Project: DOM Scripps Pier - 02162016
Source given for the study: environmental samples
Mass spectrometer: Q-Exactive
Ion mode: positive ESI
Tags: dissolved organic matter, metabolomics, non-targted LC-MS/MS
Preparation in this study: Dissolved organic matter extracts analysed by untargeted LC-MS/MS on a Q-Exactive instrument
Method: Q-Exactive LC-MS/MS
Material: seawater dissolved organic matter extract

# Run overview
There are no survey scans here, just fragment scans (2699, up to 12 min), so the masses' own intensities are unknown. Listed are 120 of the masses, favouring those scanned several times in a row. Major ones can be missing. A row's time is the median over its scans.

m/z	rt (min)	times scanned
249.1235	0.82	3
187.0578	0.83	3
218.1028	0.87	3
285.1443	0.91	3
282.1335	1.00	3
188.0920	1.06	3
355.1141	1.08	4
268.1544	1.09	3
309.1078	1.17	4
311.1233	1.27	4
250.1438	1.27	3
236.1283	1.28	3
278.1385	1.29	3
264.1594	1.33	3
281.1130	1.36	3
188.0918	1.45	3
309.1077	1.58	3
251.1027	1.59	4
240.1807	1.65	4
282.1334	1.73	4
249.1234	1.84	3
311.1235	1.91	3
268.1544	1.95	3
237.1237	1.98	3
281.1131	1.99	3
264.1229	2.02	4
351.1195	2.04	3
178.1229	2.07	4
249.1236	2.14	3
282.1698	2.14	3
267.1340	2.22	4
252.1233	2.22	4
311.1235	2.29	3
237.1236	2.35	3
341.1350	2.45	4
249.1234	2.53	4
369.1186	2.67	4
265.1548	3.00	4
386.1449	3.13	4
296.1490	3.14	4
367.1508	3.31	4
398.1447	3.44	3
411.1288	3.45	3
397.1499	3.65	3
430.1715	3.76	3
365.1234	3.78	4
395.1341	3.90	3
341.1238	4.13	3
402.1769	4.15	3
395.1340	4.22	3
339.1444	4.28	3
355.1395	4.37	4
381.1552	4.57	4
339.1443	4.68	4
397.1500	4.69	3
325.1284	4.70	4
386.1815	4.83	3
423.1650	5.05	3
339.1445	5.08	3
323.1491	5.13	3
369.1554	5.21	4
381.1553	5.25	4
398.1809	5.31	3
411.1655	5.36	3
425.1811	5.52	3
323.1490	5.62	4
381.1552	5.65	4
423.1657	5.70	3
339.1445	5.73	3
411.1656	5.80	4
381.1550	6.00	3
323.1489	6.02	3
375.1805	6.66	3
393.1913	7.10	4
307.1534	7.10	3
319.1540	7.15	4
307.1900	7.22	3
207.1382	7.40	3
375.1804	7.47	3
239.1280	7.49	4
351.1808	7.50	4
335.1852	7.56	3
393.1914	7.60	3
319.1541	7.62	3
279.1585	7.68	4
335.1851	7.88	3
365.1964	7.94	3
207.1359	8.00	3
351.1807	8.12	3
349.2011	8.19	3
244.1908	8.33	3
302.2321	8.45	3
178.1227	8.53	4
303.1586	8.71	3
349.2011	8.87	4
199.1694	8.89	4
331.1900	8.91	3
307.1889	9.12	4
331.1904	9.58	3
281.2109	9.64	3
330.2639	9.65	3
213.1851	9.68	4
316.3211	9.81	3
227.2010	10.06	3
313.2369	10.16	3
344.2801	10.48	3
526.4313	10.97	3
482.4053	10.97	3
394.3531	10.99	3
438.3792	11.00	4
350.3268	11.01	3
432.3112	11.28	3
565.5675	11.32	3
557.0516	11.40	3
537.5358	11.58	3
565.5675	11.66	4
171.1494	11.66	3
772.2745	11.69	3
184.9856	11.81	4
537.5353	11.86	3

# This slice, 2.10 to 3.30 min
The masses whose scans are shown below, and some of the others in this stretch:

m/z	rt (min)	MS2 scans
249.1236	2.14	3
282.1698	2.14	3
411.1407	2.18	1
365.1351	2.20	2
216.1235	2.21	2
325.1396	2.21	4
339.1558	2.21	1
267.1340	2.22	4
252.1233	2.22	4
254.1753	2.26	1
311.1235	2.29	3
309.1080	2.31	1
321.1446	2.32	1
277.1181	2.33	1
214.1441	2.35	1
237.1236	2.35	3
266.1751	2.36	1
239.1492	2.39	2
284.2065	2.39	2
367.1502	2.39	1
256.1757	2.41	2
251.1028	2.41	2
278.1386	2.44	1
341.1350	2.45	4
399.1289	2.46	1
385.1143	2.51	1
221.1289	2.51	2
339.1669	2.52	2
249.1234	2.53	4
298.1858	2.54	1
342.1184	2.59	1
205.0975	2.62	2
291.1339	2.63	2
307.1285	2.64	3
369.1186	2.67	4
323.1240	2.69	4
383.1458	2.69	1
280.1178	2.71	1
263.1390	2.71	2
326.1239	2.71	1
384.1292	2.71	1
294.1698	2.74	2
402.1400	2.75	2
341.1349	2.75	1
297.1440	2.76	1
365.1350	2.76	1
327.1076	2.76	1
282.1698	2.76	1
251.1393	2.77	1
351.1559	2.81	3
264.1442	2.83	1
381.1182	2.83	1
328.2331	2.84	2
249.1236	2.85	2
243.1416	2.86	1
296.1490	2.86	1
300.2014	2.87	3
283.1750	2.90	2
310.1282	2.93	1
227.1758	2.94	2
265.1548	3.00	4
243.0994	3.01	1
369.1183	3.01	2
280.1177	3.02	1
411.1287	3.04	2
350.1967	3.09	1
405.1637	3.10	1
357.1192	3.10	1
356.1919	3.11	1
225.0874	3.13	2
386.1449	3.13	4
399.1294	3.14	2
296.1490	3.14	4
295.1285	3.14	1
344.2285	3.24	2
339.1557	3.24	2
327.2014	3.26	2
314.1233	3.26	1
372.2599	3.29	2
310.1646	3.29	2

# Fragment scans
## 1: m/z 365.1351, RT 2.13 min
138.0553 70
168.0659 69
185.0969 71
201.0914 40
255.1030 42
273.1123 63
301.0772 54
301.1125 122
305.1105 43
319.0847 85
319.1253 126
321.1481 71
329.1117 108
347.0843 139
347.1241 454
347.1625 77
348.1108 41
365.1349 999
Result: Losses from the precursor: H2O to 347.1241. Fragments with one fitting formula: 168.0659 C8H10NO3+, 138.0553 C7H8NO2+. No formula scored well. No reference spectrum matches.

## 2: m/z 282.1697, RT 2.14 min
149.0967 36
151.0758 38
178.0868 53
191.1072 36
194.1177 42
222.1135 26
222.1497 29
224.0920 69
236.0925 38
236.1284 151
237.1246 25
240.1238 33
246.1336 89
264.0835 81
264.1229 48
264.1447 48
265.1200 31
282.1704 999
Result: Ion C15H24NO4+, likely [M+H]+ of C15H23NO4; structure open. Estimated probability 0.89.
Peak formulas, by exact mass: 149.0967: C10H13O+; 151.0758: C9H11O2+; 178.0868: C10H12NO2+; 191.1072: C12H15O2+; 194.1177: C11H16NO2+; 222.1135: C12H16NO3+; 222.1497: C13H20NO2+; 224.0920: C11H14NO4+; 236.1284: C13H18NO3+; 240.1238: C12H18NO4+; 282.1704: C15H24NO4+ precursor

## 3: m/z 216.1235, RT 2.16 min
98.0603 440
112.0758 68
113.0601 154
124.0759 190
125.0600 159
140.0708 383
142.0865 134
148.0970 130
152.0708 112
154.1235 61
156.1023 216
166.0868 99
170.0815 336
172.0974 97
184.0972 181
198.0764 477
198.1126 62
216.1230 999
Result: Composition C10H18NO4+; not identified further. Estimated probability 1.00.
Peak formulas, by exact mass: 98.0603: C5H8NO+; 112.0758: C6H10NO+; 113.0601: C6H9O2+; 124.0759: C7H10NO+; 125.0600: C7H9O2+; 140.0708: C7H10NO2+; 142.0865: C7H12NO2+; 148.0970: C6H14NO3+; 152.0708: C8H10NO2+; 154.1235: C9H16NO+; 156.1023: C8H14NO2+; 166.0868: C9H12NO2+; 170.0815: C8H12NO3+; 172.0974: C8H14NO3+; 184.0972: C9H14NO3+; 198.1126: C10H16NO3+; 216.1230: C10H18NO4+ precursor

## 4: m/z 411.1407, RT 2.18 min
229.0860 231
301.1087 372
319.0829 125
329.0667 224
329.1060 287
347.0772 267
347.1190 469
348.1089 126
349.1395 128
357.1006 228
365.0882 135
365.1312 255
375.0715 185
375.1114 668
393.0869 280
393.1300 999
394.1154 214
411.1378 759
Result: Losses from the precursor: NH3 to 394.1154, H2O to 393.1300. No formula scored well. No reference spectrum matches.

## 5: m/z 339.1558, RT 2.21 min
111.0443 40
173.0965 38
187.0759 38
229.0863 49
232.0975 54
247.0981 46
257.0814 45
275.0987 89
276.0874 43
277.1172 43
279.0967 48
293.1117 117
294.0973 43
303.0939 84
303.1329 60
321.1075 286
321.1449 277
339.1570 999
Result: Composition C16H23N2O6+; not identified further.

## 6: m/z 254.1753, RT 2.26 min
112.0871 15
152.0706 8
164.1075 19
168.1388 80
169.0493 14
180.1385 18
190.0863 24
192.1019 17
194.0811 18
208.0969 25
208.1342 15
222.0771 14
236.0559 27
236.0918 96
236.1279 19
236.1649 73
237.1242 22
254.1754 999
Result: Best ion formula, uncertain: C14H24NO3+. The call may need more than this one scan.

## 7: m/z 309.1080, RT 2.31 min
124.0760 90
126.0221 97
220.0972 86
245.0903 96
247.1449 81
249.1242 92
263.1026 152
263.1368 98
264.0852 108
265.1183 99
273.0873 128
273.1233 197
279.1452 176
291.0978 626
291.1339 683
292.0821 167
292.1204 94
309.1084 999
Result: Ion C14H17N2O6+, likely [M+H]+ of C14H16N2O6; structure open. This scan alone may not settle the call. Estimated probability 0.81.
Peak formulas, by exact mass: 124.0760: C7H10NO+; 220.0972: C12H14NO3+; 245.0903: C10H15NO6+•; 263.1026: C13H15N2O4+; 265.1183: C13H17N2O4+; 273.0873: C14H13N2O4+; 291.0978: C14H15N2O5+; 292.0821: C14H14NO6+; 309.1084: C14H17N2O6+ precursor

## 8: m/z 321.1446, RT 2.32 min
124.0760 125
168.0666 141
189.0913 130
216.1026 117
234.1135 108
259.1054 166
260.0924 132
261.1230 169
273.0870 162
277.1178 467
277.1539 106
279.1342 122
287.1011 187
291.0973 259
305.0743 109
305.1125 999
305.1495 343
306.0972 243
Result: Composition C16H21N2O5+; not identified further. This scan alone may not settle the call.

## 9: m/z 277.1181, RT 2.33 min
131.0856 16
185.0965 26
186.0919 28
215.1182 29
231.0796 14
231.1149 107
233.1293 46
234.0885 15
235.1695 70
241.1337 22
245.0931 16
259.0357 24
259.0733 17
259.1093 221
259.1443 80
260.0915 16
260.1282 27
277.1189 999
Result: Ion C14H17N2O4+, likely [M+H]+ of C14H16N2O4; structure open.

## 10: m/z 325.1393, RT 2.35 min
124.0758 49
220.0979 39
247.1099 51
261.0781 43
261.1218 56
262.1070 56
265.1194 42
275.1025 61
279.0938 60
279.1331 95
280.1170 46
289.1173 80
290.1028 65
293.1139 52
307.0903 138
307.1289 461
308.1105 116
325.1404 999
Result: Ion C15H21N2O6+, likely [M+H]+ of C15H20N2O6; structure open. Estimated probability 0.74.
Peak formulas, by exact mass: 124.0758: C7H10NO+; 220.0979: C12H14NO3+; 262.1070: C14H16NO4+; 265.1194: C13H17N2O4+; 275.1025: C14H15N2O4+; 290.1028: C15H16NO5+; 293.1139: C14H17N2O5+; 307.1289: C15H19N2O5+; 325.1404: C15H21N2O6+ precursor

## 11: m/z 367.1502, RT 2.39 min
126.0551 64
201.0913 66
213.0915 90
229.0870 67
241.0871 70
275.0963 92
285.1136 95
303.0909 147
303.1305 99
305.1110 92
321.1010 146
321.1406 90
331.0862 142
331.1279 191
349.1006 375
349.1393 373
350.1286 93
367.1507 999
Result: Composition C17H23N2O7+; not identified further. This scan alone may not settle the call.

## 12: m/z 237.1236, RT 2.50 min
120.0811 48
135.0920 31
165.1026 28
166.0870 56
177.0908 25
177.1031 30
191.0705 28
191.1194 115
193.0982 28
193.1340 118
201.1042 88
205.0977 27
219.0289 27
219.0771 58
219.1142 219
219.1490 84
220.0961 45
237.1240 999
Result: Composition C12H17N2O3+; not identified further.

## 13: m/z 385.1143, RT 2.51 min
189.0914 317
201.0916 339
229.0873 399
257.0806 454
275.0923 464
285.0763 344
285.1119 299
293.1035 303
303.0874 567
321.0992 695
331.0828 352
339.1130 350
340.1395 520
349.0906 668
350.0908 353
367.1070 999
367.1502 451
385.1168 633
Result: Losses from the precursor: 3 H2O to 331.0828, CH2O2 + H2O to 321.0992. No formula scored well. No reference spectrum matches.

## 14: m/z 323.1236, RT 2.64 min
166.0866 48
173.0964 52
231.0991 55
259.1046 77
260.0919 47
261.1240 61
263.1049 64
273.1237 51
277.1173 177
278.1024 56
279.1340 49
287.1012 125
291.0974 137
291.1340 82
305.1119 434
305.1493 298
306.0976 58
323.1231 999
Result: Composition C15H19N2O6+; not identified further.

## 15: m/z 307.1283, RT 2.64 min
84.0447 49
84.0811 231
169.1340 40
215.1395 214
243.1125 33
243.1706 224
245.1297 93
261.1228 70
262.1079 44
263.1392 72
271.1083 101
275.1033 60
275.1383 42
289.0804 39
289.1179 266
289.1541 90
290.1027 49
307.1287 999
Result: Best ion formula, uncertain: C15H19N2O5+. Estimated probability 0.77.
Peak formulas, by exact mass: 84.0447: C4H6NO+; 84.0811: C5H10N+; 243.1125: C14H15N2O2+; 245.1297: C14H17N2O2+; 261.1228: C14H17N2O3+; 262.1079: C14H16NO4+; 263.1392: C14H19N2O3+; 271.1083: C15H15N2O3+; 275.1033: C14H15N2O4+; 289.1179: C15H17N2O4+; 290.1027: C15H16NO5+; 307.1287: C15H19N2O5+ precursor

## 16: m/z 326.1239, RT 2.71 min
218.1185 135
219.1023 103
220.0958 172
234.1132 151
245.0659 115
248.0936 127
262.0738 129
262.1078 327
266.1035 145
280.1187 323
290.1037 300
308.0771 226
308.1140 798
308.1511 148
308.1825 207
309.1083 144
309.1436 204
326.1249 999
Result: Ion C15H20NO7+, likely [M+H]+ of C15H19NO7; structure open. Estimated probability 0.90.
Peak formulas, by exact mass: 218.1185: C13H16NO2+; 219.1023: C13H15O3+; 234.1132: C13H16NO3+; 245.0659: C10H13O7+; 262.1078: C14H16NO4+; 266.1035: C13H16NO5+; 280.1187: C14H18NO5+; 290.1037: C15H16NO5+; 308.1140: C15H18NO6+; 326.1249: C15H20NO7+ precursor

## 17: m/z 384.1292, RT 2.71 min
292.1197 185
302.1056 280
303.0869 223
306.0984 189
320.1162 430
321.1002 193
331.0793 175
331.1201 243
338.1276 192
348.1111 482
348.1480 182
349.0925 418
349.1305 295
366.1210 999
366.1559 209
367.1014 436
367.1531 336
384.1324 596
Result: Losses from the precursor: H2O + NH3 to 349.0925. No formula scored well. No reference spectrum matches.

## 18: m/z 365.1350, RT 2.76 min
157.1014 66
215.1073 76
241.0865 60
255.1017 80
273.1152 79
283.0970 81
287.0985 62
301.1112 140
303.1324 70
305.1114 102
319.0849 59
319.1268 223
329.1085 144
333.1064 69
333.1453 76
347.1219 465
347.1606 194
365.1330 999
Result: Fragments with one fitting formula: 157.1014 C12H13+. No formula scored well. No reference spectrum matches.

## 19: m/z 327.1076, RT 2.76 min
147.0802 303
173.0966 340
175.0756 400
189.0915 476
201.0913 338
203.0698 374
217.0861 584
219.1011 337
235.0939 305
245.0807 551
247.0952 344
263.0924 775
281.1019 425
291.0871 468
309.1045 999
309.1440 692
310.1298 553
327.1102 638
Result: Composition C15H19O8+; not identified further. Estimated probability 0.90.
Peak formulas, by exact mass: 147.0802: C10H11O+; 173.0966: C12H13O+; 175.0756: C11H11O2+; 189.0915: C12H13O2+; 201.0913: C13H13O2+; 203.0698: C12H11O3+; 217.0861: C13H13O3+; 219.1011: C13H15O3+; 245.0807: C14H13O4+; 263.0924: C14H15O5+; 281.1019: C14H17O6+; 291.0871: C15H15O6+; 327.1102: C15H19O8+ precursor

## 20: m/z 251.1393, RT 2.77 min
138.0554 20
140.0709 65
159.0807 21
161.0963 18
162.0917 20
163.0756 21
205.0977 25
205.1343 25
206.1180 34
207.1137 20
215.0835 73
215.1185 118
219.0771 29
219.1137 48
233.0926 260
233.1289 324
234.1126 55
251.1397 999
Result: Ion C13H19N2O3+, likely [M+H]+ of C13H18N2O3; structure open. Estimated probability 0.77.
Peak formulas, by exact mass: 138.0554: C7H8NO2+; 140.0709: C7H10NO2+; 159.0807: C11H11O+; 161.0963: C11H13O+; 162.0917: C10H12NO+; 163.0756: C10H11O2+; 205.0977: C11H13N2O2+; 205.1343: C12H17N2O+; 206.1180: C12H16NO2+; 207.1137: C11H15N2O2+; 215.1185: C13H15N2O+; 219.1137: C12H15N2O2+; 233.1289: C13H17N2O2+; 234.1126: C13H16NO3+; 251.1397: C13H19N2O3+ precursor

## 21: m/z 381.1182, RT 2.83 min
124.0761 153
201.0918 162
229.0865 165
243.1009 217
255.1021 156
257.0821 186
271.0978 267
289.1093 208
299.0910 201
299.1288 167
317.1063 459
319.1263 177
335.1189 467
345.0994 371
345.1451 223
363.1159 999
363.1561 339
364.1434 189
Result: Fragments with one fitting formula: 124.0761 C7H10NO+. No formula scored well. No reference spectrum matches.

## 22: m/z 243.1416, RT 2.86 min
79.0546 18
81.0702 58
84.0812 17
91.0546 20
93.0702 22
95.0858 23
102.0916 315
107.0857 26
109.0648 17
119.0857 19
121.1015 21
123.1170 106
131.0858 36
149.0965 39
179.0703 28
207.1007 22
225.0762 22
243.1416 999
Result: Fragments with one fitting formula: 123.1170 C9H15+, 121.1015 C9H13+, 109.0648 C7H9O+, 107.0857 C8H11+, 102.0916 C5H12NO+, 95.0858 C7H11+, 93.0702 C7H9+, 84.0812 C5H10N+, 81.0702 C6H9+, 79.0546 C6H7+. No formula scored well. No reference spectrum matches.

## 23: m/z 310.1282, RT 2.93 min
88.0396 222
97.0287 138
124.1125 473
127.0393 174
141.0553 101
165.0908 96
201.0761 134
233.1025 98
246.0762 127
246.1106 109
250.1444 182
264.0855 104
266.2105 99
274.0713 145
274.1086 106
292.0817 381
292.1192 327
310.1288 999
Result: Ion C15H20NO6+, likely [M+H]+ of C15H19NO6; structure open. This scan alone may not settle the call. Estimated probability 0.81.
Peak formulas, by exact mass: 88.0396: C3H6NO2+; 97.0287: C5H5O2+; 124.1125: C8H14N+; 127.0393: C6H7O3+; 141.0553: C7H9O3+; 165.0908: C10H13O2+; 201.0761: C9H13O5+; 233.1025: C10H17O6+; 246.0762: C13H12NO4+; 274.1086: C15H16NO4+; 292.1192: C15H18NO5+; 310.1288: C15H20NO6+ precursor

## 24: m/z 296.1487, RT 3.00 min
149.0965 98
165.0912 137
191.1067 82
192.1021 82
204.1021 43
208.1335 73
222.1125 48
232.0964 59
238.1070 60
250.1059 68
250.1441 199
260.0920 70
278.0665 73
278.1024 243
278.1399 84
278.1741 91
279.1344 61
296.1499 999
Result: Ion C15H22NO5+, likely [M+H]+ of C15H21NO5; structure open. Estimated probability 0.89.
Peak formulas, by exact mass: 149.0965: C10H13O+; 165.0912: C10H13O2+; 191.1067: C12H15O2+; 192.1021: C11H14NO2+; 204.1021: C12H14NO2+; 208.1335: C12H18NO2+; 222.1125: C12H16NO3+; 232.0964: C13H14NO3+; 238.1070: C12H16NO4+; 250.1441: C14H20NO3+; 278.1399: C15H20NO4+; 296.1499: C15H22NO5+ precursor

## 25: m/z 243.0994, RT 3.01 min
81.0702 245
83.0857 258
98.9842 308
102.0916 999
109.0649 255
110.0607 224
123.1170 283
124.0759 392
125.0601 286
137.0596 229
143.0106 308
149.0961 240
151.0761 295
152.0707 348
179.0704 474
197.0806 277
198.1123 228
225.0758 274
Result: Fragments with one fitting formula: 152.0707 C8H10NO2+, 151.0761 C9H11O2+, 149.0961 C10H13O+, 125.0601 C7H9O2+, 124.0759 C7H10NO+, 123.1170 C9H15+, 110.0607 C6H8NO+, 109.0649 C7H9O+, 102.0916 C5H12NO+, 83.0857 C6H11+, 81.0702 C6H9+. No formula scored well. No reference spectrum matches.

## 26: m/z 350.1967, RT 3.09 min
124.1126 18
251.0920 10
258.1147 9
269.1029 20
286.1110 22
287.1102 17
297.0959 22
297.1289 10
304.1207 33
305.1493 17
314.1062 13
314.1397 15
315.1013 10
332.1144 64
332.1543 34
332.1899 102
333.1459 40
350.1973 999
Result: Fragments with one fitting formula: 124.1126 C8H14N+. No formula scored well. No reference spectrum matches.

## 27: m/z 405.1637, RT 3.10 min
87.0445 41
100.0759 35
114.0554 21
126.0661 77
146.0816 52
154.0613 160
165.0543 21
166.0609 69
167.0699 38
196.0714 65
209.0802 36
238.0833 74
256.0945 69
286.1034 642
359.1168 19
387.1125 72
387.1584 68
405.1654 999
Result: Fragments with one fitting formula: 154.0613 C6H8N3O2+, 146.0816 C6H12NO3+, 126.0661 C5H8N3O+, 100.0759 C5H10NO+, 87.0445 C4H7O2+. No formula scored well. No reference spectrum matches.

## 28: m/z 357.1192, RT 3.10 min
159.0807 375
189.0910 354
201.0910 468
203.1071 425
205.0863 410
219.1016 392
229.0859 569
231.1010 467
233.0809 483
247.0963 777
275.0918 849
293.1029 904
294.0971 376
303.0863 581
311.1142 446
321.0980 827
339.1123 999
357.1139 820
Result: Losses from the precursor: 2 H2O to 321.0980, CH2O2 to 311.1142, CH2O2 + H2O to 293.1029. No formula scored well. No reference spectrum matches.

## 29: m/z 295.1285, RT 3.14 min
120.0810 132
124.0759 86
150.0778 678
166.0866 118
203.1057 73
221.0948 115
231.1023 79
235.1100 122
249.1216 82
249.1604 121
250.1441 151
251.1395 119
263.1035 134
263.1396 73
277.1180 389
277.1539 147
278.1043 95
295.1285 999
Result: Composition C14H19N2O5+; not identified further.

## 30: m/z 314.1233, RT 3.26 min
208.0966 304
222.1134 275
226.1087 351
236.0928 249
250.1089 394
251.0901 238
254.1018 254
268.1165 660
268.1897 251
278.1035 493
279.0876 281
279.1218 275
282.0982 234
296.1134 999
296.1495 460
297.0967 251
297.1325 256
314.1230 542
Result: Composition C14H20NO7+; not identified further. This scan alone may not settle the call. Estimated probability 0.96.
Peak formulas, by exact mass: 208.0966: C11H14NO3+; 222.1134: C12H16NO3+; 226.1087: C11H16NO4+; 236.0928: C12H14NO4+; 254.1018: C12H16NO5+; 278.1035: C14H16NO5+; 279.0876: C14H15O6+; 282.0982: C13H16NO6+; 296.1134: C14H18NO6+; 297.0967: C14H17O7+; 314.1230: C14H20NO7+ precursor

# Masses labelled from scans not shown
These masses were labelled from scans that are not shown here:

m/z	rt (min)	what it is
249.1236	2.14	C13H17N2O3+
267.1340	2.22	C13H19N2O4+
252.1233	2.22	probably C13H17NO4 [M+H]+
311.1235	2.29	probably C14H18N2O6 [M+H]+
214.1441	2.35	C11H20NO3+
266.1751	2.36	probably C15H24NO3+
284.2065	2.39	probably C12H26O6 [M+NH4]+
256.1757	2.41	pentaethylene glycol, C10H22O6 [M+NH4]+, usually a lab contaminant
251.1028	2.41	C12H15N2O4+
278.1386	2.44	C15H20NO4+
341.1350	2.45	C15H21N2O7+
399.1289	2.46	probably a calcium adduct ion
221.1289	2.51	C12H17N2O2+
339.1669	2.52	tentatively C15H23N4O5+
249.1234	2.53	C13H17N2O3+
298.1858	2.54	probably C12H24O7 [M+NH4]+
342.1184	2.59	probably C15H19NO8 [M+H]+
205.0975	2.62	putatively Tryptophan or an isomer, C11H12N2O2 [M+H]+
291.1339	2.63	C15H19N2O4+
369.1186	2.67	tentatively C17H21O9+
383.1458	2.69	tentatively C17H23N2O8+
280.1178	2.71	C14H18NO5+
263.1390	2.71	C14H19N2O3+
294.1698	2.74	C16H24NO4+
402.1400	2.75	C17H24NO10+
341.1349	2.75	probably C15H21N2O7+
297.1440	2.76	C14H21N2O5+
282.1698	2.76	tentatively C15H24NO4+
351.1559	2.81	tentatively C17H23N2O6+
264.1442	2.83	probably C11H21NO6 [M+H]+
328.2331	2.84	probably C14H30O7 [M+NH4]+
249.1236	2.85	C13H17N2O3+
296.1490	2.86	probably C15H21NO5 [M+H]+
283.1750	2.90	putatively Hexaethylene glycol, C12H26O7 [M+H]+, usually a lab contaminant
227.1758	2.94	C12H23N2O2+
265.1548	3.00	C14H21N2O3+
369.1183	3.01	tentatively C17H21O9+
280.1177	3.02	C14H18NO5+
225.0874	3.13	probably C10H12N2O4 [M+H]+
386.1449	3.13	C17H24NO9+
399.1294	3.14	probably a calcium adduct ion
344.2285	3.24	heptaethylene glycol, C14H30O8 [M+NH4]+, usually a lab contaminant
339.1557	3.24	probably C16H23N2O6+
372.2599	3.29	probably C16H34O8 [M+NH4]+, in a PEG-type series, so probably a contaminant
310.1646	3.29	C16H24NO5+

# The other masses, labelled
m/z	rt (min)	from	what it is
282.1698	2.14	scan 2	probably C15H23NO4 [M+H]+
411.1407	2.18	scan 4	no label
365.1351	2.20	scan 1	no label
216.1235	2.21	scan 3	C10H18NO4+
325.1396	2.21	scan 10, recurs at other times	probably C15H20N2O6 [M+H]+ (perhaps background, or a peak's tail)
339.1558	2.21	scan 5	probably C16H23N2O6+
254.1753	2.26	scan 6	tentatively C14H24NO3+
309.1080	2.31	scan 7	probably C14H16N2O6 [M+H]+
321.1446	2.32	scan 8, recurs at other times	probably C16H21N2O5+ (perhaps background, or a peak's tail)
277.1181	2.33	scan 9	probably C14H16N2O4 [M+H]+
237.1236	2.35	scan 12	probably C12H17N2O3+
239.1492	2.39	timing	probably [M+H]+ of the molecule that gives 256.1757 (pentaethylene glycol), usually a lab contaminant
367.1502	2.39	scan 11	probably C17H23N2O7+
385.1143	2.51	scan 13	no label
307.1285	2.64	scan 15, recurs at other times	tentatively C15H19N2O5+ (perhaps background, or a peak's tail)
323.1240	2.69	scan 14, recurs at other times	probably C15H19N2O6+ (perhaps background, or a peak's tail)
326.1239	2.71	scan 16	probably C15H19NO7 [M+H]+
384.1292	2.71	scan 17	no label
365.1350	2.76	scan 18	no label
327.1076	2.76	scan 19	C15H19O8+
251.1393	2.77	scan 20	probably C13H18N2O3 [M+H]+
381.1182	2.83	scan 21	no label
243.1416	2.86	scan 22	no label
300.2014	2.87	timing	probably [M+NH4]+ of the molecule that gives 283.1750 (putatively Hexaethylene glycol), usually a lab contaminant
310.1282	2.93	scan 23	probably C15H19NO6 [M+H]+
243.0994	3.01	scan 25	no label
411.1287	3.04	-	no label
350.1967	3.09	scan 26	no label
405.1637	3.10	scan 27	no label
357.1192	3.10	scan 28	no label
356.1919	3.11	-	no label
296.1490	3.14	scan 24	probably C15H21NO5 [M+H]+
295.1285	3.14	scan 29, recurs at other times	probably C14H19N2O5+ (perhaps background, or a peak's tail)
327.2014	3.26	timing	probably [M+H]+ of the molecule that gives 344.2285 (heptaethylene glycol), usually a lab contaminant
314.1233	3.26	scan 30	probably C14H20NO7+

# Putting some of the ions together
- At 2.41 min, 2 masses probably come from one molecule, pentaethylene glycol (C10H22O6), usually a lab contaminant: 256.1757 [M+NH4]+ and 239.1492 [M+H]+.
- At 2.90 min, 2 masses probably come from one molecule, putatively Hexaethylene glycol (C12H26O7), usually a lab contaminant: 283.1750 [M+H]+ and 300.2014 [M+NH4]+.
- At 3.24 min, 2 masses probably come from one molecule, heptaethylene glycol (C14H30O8), usually a lab contaminant: 344.2285 [M+NH4]+ and 327.2014 [M+H]+.